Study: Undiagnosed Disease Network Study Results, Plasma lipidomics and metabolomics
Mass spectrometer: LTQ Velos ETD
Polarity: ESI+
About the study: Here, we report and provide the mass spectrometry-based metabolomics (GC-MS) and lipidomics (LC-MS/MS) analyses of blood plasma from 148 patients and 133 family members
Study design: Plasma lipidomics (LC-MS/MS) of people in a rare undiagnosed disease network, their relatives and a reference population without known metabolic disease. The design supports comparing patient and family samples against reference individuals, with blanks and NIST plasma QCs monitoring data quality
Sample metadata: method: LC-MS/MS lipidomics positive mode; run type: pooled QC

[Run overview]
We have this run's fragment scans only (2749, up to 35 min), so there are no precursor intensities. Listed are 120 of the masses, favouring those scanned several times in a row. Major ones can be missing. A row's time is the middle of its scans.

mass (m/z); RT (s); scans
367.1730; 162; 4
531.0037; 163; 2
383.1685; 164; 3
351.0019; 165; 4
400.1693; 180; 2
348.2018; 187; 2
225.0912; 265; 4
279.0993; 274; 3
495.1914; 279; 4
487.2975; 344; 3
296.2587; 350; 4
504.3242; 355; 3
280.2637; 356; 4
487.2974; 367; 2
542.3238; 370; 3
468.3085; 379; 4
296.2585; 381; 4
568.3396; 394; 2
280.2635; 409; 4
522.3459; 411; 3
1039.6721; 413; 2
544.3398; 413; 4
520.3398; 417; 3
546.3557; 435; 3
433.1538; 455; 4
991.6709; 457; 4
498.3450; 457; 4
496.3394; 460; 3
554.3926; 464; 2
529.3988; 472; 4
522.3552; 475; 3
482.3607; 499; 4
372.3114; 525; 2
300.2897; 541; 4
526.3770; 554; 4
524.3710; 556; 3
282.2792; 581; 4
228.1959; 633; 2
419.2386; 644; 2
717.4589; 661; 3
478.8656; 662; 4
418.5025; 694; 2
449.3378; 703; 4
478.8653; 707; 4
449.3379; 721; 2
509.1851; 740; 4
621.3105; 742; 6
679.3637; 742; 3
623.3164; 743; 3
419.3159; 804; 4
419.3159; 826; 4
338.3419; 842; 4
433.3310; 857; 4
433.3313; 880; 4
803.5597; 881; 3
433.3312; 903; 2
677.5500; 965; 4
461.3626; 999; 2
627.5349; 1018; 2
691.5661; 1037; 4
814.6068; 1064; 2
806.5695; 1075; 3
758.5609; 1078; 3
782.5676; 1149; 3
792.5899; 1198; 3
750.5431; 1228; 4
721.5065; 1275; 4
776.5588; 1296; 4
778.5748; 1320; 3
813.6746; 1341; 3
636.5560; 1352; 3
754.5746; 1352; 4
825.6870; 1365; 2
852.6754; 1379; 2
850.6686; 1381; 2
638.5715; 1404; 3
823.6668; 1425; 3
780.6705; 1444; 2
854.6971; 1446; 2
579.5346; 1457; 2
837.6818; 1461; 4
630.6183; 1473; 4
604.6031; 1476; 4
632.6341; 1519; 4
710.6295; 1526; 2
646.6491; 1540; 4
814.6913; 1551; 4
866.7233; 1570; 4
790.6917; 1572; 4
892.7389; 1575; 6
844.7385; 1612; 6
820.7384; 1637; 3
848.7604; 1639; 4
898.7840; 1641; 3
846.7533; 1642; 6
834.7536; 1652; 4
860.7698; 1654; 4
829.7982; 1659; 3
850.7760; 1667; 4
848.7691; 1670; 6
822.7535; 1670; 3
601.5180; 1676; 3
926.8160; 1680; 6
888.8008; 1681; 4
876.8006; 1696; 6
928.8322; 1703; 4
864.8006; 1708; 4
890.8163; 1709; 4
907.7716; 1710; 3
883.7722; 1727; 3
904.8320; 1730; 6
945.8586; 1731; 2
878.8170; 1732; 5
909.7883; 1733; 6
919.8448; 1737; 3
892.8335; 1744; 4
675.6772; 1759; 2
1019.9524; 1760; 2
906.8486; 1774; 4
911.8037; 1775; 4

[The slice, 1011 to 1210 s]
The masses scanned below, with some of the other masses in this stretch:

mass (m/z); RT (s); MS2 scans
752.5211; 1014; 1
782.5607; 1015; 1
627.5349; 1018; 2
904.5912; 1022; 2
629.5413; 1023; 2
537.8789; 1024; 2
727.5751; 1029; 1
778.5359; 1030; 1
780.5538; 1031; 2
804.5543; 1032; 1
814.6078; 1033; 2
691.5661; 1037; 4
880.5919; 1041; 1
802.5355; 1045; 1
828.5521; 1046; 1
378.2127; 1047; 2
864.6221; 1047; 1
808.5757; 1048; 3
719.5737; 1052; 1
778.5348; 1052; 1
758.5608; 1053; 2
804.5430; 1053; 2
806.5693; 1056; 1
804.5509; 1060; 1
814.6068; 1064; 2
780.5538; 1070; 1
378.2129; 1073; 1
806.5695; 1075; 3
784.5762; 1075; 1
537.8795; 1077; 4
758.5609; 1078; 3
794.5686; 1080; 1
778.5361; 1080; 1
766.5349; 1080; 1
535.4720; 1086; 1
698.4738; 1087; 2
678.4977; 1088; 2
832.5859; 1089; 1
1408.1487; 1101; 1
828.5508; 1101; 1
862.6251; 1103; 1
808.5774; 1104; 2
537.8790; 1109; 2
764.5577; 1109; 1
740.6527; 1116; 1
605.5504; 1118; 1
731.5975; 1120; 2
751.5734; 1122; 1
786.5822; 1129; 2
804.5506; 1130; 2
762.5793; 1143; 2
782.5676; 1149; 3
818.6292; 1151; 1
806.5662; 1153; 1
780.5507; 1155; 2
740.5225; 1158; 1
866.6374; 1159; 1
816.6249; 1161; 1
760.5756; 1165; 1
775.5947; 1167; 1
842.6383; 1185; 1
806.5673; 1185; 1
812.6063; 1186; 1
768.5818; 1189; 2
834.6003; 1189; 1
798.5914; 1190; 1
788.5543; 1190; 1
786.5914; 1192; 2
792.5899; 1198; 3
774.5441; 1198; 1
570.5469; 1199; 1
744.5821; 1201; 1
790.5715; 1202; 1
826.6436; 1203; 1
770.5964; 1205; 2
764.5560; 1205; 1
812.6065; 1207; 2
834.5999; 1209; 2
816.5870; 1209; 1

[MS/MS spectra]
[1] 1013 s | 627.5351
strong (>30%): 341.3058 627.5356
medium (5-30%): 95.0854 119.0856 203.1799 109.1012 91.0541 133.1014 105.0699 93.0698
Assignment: Best ion formula, uncertain: C41H71O4+.
Fragment ions: m/z 627.5356 precursor | m/z 341.3058 C21H41O3+ | m/z 203.1799 C15H23+ | m/z 133.1014 C10H13+ | m/z 119.0856 C9H11+ | m/z 109.1012 C8H13+ | m/z 105.0699 C8H9+ | m/z 95.0854 C7H11+ | m/z 93.0698 C7H9+ | m/z 91.0541 C7H7+

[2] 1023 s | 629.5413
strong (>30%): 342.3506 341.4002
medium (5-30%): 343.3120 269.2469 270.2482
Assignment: Best ion formula, uncertain: C41H71O4+. The selected precursor is its M+2 isotope peak.

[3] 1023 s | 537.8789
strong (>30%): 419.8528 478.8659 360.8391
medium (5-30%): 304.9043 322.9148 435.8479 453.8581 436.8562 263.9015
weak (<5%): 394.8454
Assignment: Likely inorganic or metal-containing ion.

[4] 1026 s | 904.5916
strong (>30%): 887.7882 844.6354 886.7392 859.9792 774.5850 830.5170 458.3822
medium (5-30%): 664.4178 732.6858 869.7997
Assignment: Best ion formula, uncertain: C47H87NO13P+.

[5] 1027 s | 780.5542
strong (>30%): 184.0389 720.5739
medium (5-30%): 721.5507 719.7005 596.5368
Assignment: Likely formula C44H78NO8P ([M+H]+, ion C44H79NO8P+). Class: Glycerophospholipids.
Fragment ions: m/z 721.5507 C43H78O6P+ (loss of CHNO2) | m/z 184.0389 C11H6NO2+

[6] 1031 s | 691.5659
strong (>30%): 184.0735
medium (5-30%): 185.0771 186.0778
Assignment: Likely inorganic or metal-containing ion. This scan alone may not settle the call.

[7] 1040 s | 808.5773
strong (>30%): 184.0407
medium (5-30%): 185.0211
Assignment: Best ion formula, uncertain: C46H81NO8P+. The selected precursor is its M+2 isotope peak.

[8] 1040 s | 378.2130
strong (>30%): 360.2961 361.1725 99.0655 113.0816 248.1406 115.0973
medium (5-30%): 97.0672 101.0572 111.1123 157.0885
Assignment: By mass alone: 115.0973 C4H11N4+, 113.0816 C4H9N4+. No formula scored well. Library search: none.

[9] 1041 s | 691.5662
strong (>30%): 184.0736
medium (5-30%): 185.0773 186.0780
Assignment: Best ion formula, uncertain: C38H78N2O6P+. The selected precursor is its M+2 isotope peak.

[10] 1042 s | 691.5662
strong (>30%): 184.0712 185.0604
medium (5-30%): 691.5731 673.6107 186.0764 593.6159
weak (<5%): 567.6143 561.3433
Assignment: Best ion formula, uncertain: C38H78N2O6P+. The selected precursor is its M+2 isotope peak.

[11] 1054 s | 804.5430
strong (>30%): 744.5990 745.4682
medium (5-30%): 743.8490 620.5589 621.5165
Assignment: Best ion formula, uncertain: C44H78NNaO8P+. The selected precursor is its M+2 isotope peak.

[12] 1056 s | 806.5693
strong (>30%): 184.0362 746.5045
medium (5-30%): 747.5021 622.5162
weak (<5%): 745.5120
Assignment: Tentatively the lipid PC 38:6 (C46H80NO8P, [M+H]+). This scan alone may not settle the call.
Fragment ions: m/z 622.5162 C34H73NO6P+ | m/z 184.0362 C4H11NO5P+

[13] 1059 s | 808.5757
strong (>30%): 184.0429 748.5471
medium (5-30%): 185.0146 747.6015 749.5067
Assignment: Best ion formula, uncertain: C46H81NO8P+. The selected precursor is its M+2 isotope peak.

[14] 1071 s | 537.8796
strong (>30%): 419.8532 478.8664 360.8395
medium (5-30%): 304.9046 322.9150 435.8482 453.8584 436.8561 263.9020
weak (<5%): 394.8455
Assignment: Likely inorganic or metal-containing ion.

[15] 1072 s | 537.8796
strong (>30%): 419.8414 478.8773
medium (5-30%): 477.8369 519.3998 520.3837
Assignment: Likely inorganic or metal-containing ion. This scan alone may not settle the call.

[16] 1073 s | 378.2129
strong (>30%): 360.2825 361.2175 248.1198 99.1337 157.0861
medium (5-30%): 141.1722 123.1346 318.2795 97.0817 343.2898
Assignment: Best ion formula, uncertain: C17H32NO8+. This scan alone may not settle the call.

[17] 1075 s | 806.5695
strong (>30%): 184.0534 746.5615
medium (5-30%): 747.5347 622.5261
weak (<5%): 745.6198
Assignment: Best ion formula, uncertain: C46H81NO8P+.

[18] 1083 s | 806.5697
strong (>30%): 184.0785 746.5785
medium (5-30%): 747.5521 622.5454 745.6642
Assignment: Best ion formula, uncertain: C46H81NO8P+. This scan alone may not settle the call. Some main peaks are unassigned, so the spectrum may be mixed.

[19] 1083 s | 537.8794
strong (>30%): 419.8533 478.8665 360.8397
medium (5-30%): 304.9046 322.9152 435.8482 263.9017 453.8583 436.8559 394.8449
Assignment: Likely inorganic or metal-containing ion.

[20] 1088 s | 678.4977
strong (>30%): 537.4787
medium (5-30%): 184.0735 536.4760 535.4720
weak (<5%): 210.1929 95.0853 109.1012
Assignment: Best ion formula, uncertain: C36H71NO8P+. The selected precursor is its M+2 isotope peak.

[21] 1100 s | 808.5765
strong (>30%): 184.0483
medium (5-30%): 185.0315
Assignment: Best ion formula, uncertain: C46H81NO8P+. The selected precursor is its M+2 isotope peak.

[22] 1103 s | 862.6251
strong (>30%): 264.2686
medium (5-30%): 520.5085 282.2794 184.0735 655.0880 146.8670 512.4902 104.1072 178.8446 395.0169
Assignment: Likely formula C46H87NO13 ([M+H]+, ion C46H88NO13+). Class: Sphingolipids.
Fragment ions: m/z 520.5085 C34H66NO2+ | m/z 282.2794 C18H36NO+ | m/z 264.2686 C18H34N+ | m/z 104.1072 C5H14NO+

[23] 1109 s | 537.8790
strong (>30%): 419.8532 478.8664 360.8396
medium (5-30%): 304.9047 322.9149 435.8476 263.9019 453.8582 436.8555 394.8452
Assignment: Likely inorganic or metal-containing ion.

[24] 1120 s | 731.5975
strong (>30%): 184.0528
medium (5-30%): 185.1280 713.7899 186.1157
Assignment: Tentatively the lipid SM 36:2;O2 (C41H81N2O6P, [M+H]+). The selected precursor is its M+2 isotope peak.

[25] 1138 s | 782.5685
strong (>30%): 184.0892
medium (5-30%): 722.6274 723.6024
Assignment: Likely formula C44H80NO8P ([M+H]+, ion C44H81NO8P+). Class: Glycerophospholipids.

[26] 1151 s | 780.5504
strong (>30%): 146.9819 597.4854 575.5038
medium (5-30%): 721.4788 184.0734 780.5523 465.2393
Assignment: Likely formula C42H80NO8P ([M+Na]+, ion C42H80NNaO8P+). Class: Glycerophospholipids.
Fragment ions: m/z 780.5523 precursor | m/z 721.4788 C39H71NaO8P+ (loss of C3H9N) | m/z 465.2393 C23H39NaO6P+ | m/z 146.9819 C2H5NaO4P+

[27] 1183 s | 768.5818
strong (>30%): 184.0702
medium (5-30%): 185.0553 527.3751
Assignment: Best ion formula, uncertain: C44H81NO7P+. The selected precursor is its M+2 isotope peak.

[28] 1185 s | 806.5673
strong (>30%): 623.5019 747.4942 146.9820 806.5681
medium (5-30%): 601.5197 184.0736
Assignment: Probably PC 36:3, C44H82NO8P, as [M+Na]+.
Fragment ions: m/z 806.5681 precursor | m/z 747.4942 C41H73NaO8P+ (loss of C3H9N) | m/z 146.9820 C2H5NaO4P+

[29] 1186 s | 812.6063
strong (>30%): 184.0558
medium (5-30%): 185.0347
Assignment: Best ion formula, uncertain: C46H85NO8P+. The selected precursor is its M+2 isotope peak.

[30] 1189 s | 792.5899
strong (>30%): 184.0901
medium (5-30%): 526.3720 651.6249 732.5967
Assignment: Best ion formula, uncertain: C46H83NO7P+.

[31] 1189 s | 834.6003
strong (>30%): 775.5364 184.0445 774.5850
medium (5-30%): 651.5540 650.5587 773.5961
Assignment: Best ion formula, uncertain: C48H85NO8P+. This scan alone may not settle the call.

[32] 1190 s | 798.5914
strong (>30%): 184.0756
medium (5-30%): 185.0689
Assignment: Best ion formula, uncertain: C45H83NO8P+.

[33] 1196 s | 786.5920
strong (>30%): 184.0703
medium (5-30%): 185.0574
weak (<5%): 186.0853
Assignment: Best ion formula, uncertain: C44H83NO8P+. The selected precursor is its M+2 isotope peak.

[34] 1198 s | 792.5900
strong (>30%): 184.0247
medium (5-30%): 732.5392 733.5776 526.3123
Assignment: Best ion formula, uncertain: C46H83NO7P+.

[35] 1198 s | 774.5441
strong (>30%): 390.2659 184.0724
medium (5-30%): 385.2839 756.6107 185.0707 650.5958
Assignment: Best ion formula, uncertain: C45H77NO7P+. This scan alone may not settle the call.

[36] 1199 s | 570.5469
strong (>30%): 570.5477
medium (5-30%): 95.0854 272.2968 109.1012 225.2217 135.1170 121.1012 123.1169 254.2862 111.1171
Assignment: By mass alone: 135.1170 C10H15+, 123.1169 C9H15+, 121.1012 C9H13+, 111.1171 C8H15+, 109.1012 C8H13+, 95.0854 C7H11+. No formula scored well. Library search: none.

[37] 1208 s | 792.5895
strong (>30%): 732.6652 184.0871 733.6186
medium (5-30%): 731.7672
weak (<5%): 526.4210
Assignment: Best ion formula, uncertain: C46H83NO7P+. Some main peaks are unassigned, so the spectrum may be mixed.

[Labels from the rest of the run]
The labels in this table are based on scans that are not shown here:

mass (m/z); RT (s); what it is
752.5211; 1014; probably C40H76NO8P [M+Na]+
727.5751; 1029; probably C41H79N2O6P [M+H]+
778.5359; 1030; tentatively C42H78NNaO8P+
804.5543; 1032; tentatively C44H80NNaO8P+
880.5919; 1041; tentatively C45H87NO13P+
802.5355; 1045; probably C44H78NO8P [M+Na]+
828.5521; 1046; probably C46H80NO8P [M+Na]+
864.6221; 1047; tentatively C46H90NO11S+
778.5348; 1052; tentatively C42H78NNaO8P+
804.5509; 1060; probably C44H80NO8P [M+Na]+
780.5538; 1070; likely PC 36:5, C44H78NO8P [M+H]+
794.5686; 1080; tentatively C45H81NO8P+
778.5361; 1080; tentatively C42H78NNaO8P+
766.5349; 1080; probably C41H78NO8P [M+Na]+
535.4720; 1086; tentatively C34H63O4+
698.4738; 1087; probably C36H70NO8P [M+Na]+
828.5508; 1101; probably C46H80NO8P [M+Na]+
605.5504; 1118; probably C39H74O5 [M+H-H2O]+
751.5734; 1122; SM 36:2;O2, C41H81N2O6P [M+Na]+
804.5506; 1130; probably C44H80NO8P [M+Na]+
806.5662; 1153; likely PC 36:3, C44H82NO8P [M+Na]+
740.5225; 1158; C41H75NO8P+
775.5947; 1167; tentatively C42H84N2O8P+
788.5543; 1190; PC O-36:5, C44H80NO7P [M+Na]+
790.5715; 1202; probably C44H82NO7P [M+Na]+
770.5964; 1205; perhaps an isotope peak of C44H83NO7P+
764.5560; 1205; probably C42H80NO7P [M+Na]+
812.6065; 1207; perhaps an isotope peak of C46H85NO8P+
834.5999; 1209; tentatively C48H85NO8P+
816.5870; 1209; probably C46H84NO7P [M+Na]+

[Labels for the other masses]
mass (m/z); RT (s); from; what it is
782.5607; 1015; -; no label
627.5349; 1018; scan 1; tentatively C41H71O4+
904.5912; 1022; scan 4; tentatively C47H87NO13P+
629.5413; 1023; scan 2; perhaps an isotope peak of C41H71O4+
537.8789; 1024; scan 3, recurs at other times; probably an inorganic or metal-containing ion (perhaps background, or a peak's tail)
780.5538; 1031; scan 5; probably C44H78NO8P [M+H]+
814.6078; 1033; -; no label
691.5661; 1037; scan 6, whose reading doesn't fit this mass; no label
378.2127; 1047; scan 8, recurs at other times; no label (perhaps background, or a peak's tail)
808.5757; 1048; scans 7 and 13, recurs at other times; perhaps an isotope peak of C46H81NO8P+ (perhaps background, or a peak's tail)
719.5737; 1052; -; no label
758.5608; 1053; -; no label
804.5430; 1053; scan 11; perhaps an isotope peak of C44H78NNaO8P+
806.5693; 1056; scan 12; tentatively PC 38:6, C46H80NO8P [M+H]+
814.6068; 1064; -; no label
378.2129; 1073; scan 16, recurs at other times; tentatively C17H32NO8+ (perhaps background, or a peak's tail)
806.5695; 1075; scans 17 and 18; tentatively C46H81NO8P+
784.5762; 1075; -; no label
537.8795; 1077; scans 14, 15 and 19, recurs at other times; probably an inorganic or metal-containing ion (perhaps background, or a peak's tail)
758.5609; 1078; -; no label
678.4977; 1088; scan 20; perhaps an isotope peak of C36H71NO8P+
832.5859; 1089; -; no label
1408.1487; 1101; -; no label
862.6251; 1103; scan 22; probably C46H87NO13 [M+H]+
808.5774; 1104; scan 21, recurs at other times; perhaps an isotope peak of C46H81NO8P+ (perhaps background, or a peak's tail)
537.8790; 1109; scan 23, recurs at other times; probably an inorganic or metal-containing ion (perhaps background, or a peak's tail)
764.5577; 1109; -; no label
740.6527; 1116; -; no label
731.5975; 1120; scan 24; perhaps an isotope peak of C41H82N2O6P+
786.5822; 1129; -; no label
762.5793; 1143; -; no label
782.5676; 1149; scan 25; probably C44H80NO8P [M+H]+
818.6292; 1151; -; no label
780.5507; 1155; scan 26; probably C42H80NO8P [M+Na]+
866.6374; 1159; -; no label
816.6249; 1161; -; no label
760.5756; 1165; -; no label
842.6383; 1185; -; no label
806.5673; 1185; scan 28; likely PC 36:3, C44H82NO8P [M+Na]+
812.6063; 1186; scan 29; perhaps an isotope peak of C46H85NO8P+
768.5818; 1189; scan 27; perhaps an isotope peak of C44H81NO7P+
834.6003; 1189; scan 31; tentatively C48H85NO8P+
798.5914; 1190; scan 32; perhaps an isotope peak of C45H83NO8P+
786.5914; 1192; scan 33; perhaps an isotope peak of C44H83NO8P+
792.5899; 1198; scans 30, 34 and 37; tentatively C46H83NO7P+
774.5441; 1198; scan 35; tentatively C45H77NO7P+
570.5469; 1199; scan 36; no label
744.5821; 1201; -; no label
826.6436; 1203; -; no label